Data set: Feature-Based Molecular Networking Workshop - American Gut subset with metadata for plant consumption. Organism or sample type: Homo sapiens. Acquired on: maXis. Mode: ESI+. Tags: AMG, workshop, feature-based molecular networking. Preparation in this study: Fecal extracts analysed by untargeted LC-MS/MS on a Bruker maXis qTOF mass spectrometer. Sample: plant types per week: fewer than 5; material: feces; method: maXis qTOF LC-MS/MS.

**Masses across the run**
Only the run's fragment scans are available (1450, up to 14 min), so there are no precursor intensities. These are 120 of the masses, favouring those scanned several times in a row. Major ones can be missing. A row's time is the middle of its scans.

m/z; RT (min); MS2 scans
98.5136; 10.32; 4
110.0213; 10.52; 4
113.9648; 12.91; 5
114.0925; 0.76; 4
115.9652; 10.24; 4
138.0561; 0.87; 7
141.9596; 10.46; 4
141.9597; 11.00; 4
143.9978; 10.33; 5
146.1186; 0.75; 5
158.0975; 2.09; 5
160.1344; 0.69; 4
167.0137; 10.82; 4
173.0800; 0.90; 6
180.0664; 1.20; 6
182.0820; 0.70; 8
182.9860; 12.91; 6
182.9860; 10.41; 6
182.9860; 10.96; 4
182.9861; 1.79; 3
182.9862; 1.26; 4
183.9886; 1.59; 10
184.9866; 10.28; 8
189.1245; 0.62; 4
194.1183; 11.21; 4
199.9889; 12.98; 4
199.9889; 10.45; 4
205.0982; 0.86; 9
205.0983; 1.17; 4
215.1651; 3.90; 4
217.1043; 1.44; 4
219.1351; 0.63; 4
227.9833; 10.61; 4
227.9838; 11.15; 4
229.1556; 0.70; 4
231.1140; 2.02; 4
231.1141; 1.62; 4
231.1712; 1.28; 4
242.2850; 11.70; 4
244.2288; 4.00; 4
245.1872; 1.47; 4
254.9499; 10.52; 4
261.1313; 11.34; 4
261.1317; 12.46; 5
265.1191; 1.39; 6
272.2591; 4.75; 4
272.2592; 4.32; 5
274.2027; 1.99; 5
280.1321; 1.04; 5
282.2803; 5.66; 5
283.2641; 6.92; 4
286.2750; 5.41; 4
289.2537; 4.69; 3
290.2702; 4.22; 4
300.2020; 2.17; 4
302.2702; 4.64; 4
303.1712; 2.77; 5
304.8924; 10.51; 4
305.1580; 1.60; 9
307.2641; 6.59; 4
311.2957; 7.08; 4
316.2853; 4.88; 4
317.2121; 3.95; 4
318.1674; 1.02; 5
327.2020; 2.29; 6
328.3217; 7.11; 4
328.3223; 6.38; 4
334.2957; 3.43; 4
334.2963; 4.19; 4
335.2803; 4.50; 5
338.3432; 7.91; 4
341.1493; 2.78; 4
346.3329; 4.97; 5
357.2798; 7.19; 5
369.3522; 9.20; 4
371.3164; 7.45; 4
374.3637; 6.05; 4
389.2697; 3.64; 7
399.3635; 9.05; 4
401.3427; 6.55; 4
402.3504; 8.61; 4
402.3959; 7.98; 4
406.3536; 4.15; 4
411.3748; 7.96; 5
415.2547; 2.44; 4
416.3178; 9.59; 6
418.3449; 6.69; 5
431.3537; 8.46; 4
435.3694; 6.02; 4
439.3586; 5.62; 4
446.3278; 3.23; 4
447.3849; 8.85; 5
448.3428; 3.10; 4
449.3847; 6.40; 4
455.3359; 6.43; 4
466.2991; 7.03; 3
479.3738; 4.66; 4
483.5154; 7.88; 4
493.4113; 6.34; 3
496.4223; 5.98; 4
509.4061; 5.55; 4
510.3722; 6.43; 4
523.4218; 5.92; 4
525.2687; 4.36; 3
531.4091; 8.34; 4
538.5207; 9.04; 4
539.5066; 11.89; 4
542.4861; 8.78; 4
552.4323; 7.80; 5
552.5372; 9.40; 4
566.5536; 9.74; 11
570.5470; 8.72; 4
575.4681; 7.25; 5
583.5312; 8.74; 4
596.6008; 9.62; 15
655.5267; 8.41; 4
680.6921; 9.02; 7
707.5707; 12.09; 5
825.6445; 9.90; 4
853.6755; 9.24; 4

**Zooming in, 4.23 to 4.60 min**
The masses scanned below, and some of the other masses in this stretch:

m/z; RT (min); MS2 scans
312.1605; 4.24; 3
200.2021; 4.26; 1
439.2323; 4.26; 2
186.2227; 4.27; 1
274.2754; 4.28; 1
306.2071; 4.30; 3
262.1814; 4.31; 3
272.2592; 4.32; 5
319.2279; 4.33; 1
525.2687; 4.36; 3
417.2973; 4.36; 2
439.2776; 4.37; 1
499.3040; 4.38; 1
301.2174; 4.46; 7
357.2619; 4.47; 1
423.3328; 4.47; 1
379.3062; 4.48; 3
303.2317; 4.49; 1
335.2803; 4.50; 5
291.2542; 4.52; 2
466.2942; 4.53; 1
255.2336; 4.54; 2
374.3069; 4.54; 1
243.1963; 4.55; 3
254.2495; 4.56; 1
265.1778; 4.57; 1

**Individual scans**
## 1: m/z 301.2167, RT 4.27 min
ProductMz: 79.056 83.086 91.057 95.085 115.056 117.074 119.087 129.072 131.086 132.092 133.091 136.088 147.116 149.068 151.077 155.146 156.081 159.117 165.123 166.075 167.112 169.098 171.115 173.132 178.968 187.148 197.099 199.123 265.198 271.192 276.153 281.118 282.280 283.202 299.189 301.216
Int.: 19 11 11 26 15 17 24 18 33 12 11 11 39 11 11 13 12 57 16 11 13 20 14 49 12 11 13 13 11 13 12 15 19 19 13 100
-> Mass differences fit 2 H2O to 265.198. Fragments with one fitting formula: 151.077 C9H11O2+, 131.086 C10H11+, 119.087 C9H11+, 83.086 C6H11+.

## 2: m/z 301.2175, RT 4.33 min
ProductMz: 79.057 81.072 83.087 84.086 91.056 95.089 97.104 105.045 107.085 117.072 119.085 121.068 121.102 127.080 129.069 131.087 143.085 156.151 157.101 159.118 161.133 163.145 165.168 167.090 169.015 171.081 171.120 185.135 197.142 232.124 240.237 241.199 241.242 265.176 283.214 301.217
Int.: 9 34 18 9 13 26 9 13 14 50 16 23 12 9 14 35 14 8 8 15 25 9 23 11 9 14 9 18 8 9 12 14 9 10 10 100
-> Composition C20H29O2+; not identified further.

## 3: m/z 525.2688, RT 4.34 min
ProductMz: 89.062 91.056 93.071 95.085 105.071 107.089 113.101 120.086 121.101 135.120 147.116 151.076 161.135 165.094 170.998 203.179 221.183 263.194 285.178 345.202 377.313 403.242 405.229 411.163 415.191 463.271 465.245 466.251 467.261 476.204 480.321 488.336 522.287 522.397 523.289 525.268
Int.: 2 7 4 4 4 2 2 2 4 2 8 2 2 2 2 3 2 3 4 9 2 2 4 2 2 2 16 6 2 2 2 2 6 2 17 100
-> Fragments with one fitting formula: 121.101 C9H13+, 105.071 C8H9+, 93.071 C7H9+, 91.056 C7H7+. Commonly read as 91.056 (benzyl or tropylium), though other structures fit.

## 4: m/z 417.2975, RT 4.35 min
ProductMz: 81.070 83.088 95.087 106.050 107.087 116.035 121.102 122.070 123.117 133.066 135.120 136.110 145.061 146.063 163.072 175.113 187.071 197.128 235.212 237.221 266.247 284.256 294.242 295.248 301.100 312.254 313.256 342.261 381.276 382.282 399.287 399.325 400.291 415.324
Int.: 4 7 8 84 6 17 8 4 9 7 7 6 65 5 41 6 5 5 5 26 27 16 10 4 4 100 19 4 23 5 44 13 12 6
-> Likely formula C21H40N2O6 ([M+H]+, ion C21H41N2O6+). Class: Carboxylic acids and derivatives.
Peak assignments:
  81.070 C6H9+
  95.087 C7H11+
  106.050 C3H8NO3+
  116.035 C4H6NO3+
  121.102 C9H13+
  123.117 C9H15+
  133.066 C9H9O+
  145.061 C5H9N2O3+
  163.072 C5H11N2O4+
  175.113 C12H15O+
  312.254 C18H34NO3+
  381.276 C21H37N2O4+ loss of 2 H2O
  399.287 C21H39N2O5+ loss of H2O
Chance of each structure for C21H40N2O6 [M+H]+:
  15% CCCCCCCCCCCCCC(O)CC(=O)NCC(=O)NC(CO)C(=O)O (in silico)
  6% CC(C)CCCCCCCCCCC(O)CC(=O)NCC(=O)NC(CO)C(=O)O (in silico)
  79% not listed

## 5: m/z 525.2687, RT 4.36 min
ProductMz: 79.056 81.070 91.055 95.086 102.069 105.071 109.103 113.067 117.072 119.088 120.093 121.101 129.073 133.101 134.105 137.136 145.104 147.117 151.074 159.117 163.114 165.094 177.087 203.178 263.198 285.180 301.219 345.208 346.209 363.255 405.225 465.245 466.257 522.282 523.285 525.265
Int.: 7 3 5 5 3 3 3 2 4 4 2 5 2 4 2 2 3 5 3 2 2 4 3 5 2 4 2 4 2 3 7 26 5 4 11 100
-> Mass differences fit C6H12O6 to 345.208. Fragments with one fitting formula: 159.117 C12H15+, 147.117 C11H15+, 133.101 C10H13+, 105.071 C8H9+, 95.086 C7H11+, 91.055 C7H7+, 81.070 C6H9+. Commonly read as 91.055 (benzyl or tropylium), though other structures fit.

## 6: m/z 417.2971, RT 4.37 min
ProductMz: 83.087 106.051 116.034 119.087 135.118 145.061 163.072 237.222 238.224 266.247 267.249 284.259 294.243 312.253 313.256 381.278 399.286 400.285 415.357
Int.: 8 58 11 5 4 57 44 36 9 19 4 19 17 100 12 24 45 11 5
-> Likely formula C21H40N2O6 ([M+H]+, ion C21H41N2O6+).
Peak assignments:
  106.051 C3H8NO3+
  116.034 C4H6NO3+
  119.087 C9H11+
  135.118 C10H15+
  163.072 C5H11N2O4+
  237.222 C16H29O+
  284.259 C17H34NO2+
  294.243 C18H32NO2+
  312.253 C18H34NO3+
  381.278 C21H37N2O4+ loss of 2 H2O
  399.286 C21H39N2O5+ loss of H2O
Chance of each structure for C21H40N2O6 [M+H]+:
  20% CCCCCCCCCCCCCC(O)CC(=O)NCC(=O)NC(CO)C(=O)O (in silico)
  4% CC(C)CCCCCCCCCCC(O)CC(=O)NCC(=O)NC(CO)C(=O)O (in silico)
  76% not listed

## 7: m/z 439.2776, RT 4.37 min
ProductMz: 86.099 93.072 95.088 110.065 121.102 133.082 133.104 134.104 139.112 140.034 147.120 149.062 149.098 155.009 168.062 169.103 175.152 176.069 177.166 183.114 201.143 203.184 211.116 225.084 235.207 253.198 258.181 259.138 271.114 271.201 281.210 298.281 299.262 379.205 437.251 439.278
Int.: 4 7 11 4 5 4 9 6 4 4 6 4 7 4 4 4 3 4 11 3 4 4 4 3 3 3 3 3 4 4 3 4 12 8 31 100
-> Elutes with scan 4, and the two masses fit one molecule, C21H40N2O6, as [M+H]+ there and [M+Na]+ here. That would make the ion C21H40N2NaO6+.

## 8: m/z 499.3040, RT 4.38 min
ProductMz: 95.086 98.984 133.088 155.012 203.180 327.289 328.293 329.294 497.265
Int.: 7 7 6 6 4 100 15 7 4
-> Tentatively the lipid LPG 17:0 (C23H47O9P, [M+H]+).
Peak assignments:
  95.086 C7H11+
  98.984 H4O4P+
  155.012 C3H8O5P+
  203.180 C15H23+
  327.289 C20H39O3+

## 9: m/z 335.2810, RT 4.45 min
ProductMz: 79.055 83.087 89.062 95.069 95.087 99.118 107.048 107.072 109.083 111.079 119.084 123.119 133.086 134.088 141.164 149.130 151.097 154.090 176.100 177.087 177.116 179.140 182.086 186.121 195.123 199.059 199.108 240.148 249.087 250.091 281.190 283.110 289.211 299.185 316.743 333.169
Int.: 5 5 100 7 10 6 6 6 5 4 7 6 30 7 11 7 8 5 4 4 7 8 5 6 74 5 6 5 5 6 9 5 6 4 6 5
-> Tentative composition C18H39O5+.

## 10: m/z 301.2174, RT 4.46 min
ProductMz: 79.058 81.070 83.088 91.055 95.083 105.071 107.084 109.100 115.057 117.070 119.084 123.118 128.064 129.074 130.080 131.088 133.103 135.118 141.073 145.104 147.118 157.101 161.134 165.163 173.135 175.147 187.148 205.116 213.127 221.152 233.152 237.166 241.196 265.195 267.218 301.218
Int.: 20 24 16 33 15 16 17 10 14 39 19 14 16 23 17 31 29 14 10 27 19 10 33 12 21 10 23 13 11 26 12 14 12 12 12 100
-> Composition C20H29O2+; not identified further.

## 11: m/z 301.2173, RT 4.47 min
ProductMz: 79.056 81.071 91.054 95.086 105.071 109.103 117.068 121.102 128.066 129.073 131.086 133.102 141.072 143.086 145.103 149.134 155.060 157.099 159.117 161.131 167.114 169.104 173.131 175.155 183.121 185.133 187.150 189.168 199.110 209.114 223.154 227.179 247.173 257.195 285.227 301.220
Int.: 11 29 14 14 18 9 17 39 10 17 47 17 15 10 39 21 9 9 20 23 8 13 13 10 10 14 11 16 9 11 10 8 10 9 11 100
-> Composition C20H29O2+; not identified further.
Peak assignments:
  81.071 C6H9+
  91.054 C7H7+
  95.086 C7H11+
  105.071 C8H9+
  109.103 C8H13+
  121.102 C9H13+
  131.086 C10H11+
  133.102 C10H13+
  143.086 C11H11+
  145.103 C11H13+
  149.134 C11H17+
  159.117 C12H15+
  185.133 C14H17+
  187.150 C14H19+
  301.220 precursor

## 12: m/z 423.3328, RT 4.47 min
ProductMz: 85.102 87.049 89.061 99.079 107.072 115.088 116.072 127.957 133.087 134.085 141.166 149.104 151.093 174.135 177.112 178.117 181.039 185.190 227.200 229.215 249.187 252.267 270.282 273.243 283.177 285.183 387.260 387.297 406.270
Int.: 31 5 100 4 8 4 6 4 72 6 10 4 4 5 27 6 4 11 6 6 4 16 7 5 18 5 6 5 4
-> Composition C22H47O7+; not identified further. This scan alone may not settle the call.

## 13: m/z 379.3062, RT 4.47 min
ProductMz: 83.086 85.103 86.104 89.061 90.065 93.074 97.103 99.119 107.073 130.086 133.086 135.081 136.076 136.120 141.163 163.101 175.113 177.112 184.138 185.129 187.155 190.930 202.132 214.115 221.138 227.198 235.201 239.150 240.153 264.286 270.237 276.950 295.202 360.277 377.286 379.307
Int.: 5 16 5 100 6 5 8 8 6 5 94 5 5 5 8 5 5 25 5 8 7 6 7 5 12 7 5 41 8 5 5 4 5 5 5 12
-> Tentative composition C20H43O6+. This scan alone may not settle the call.
Peak assignments:
  83.086 C6H11+
  89.061 C4H9O2+
  133.086 C6H13O3+
  135.081 C9H11O+
  175.113 C12H15O+
  239.150 C10H23O6+
  379.307 precursor
Chance of each structure for C20H42O6 [M+H]+:
  28% 2-[2-[2-[2-(2-decoxyethoxy)ethoxy]ethoxy]ethoxy]ethanol, CCCCCCCCCCOCCOCCOCCOCCOCCO
  9% CC(C)CCCCCCCOCCOCCOCCOCCOCCO
  3% CCCCCCC(C)CCOCCOCCOCCOCCOCCO
  3% CCCCCCCCCCC(O)COCCOCCOCCOCCO
  57% not listed

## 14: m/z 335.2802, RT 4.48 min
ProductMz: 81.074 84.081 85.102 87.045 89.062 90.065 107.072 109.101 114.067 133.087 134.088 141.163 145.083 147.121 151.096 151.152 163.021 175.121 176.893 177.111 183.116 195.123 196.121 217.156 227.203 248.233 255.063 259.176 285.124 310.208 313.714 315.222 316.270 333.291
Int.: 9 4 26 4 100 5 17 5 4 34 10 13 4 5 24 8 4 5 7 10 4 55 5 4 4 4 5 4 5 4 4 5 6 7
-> Tentative composition C18H39O5+. The call may need more than this one scan.

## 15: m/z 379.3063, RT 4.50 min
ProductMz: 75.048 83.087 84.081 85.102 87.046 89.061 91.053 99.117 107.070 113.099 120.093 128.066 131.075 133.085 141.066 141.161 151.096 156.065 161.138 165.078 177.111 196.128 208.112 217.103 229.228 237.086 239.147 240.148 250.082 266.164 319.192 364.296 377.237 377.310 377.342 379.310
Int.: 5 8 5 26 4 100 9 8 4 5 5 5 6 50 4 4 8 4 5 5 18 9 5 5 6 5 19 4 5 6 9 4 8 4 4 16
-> Tentative composition C20H43O6+. This scan alone may not settle the call.
Peak assignments:
  85.102 C6H13+
  89.061 C4H9O2+
  99.117 C7H15+
  107.070 C4H11O3+
  379.310 precursor
Chance of each structure for C20H42O6 [M+H]+:
  28% 2-[2-[2-[2-(2-decoxyethoxy)ethoxy]ethoxy]ethoxy]ethanol, CCCCCCCCCCOCCOCCOCCOCCOCCO
  9% CC(C)CCCCCCCOCCOCCOCCOCCOCCO
  3% CCCCCCC(C)CCOCCOCCOCCOCCOCCO
  3% CCCCCCCCCCC(O)COCCOCCOCCOCCO
  57% not listed

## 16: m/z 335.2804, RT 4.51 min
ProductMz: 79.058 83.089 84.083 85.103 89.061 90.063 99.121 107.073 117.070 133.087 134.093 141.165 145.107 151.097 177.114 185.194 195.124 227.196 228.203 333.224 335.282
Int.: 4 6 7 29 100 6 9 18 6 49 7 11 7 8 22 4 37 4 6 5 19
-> [M+H]+ of C18H38O5; a weak lead is 2-[2-[2-(2-decoxyethoxy)ethoxy]ethoxy]ethanol, CCCCCCCCCCOCCOCCOCCOCCO or something close to it. Class: Organooxygen compounds.
Peak assignments:
  85.103 C6H13+
  117.070 C9H9+
  141.165 C10H21+
  151.097 C6H15O4+
  195.124 C8H19O5+
  335.282 precursor

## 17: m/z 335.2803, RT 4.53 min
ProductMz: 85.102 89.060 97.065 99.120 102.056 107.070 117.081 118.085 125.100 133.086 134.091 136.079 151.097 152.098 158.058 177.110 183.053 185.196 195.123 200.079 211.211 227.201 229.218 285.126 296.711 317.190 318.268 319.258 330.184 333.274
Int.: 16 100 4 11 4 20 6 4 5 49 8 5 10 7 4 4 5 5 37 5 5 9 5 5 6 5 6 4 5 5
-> Fragments with one fitting formula: 107.070 C4H11O3+, 89.060 C4H9O2+, 85.102 C6H13+. Commonly read as 89.060 (polyethylene glycol unit), though other structures fit.

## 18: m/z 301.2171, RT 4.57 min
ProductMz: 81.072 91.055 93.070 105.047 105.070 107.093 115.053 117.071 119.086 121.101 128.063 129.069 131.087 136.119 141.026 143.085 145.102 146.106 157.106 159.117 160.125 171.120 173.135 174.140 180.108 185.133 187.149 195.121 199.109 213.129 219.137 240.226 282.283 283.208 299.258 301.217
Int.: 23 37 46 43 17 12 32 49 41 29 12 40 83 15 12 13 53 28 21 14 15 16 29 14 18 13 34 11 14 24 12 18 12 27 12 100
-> Composition C20H29O2+; not identified further.
Peak assignments:
  91.055 C7H7+
  93.070 C7H9+
  105.070 C8H9+
  117.071 C9H9+
  119.086 C9H11+
  121.101 C9H13+
  128.063 C10H8+•
  131.087 C10H11+
  145.102 C11H13+
  159.117 C12H15+
  160.125 C12H16+•
  185.133 C14H17+
  187.149 C14H19+
  213.129 C15H17O+ loss of C5H12O
  283.208 C20H27O+ loss of H2O
  301.217 precursor

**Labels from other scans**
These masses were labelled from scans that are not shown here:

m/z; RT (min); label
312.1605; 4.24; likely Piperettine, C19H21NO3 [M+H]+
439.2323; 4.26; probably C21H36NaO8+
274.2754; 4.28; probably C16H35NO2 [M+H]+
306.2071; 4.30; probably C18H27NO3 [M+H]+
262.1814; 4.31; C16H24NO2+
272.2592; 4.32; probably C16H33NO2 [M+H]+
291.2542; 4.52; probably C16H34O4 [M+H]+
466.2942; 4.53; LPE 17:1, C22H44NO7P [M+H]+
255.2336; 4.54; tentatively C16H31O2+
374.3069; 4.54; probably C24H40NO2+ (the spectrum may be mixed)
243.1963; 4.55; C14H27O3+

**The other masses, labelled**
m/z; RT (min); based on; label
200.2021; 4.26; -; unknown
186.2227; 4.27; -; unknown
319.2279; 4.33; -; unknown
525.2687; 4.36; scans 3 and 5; unknown
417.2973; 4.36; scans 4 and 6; probably C21H40N2O6 [M+H]+
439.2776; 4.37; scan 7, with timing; probably [M+Na]+ of the molecule that gives 417.2973 (C21H40N2O6)
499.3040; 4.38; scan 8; tentatively LPG 17:0, C23H47O9P [M+H]+
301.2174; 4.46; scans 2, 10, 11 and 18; probably C20H29O2+
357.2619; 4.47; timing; probably [M+Na]+ of the molecule that gives 335.2803 (C18H38O5), usually a lab contaminant
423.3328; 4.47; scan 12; probably C22H47O7+
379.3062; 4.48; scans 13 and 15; tentatively C20H43O6+
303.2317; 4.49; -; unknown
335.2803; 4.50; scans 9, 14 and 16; tentatively 2-[2-[2-(2-decoxyethoxy)ethoxy]ethoxy]ethanol or an isomer, C18H38O5 [M+H]+, usually a lab contaminant
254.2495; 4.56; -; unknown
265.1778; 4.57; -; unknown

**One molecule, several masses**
- At 4.36 min, 2 masses probably come from one molecule, C21H40N2O6: 417.2973 [M+H]+ and 439.2776 [M+Na]+.
- At 4.50 min, 2 masses probably come from one molecule, tentatively 2-[2-[2-(2-decoxyethoxy)ethoxy]ethoxy]ethanol or an isomer (C18H38O5), usually a lab contaminant: 335.2803 [M+H]+ and 357.2619 [M+Na]+.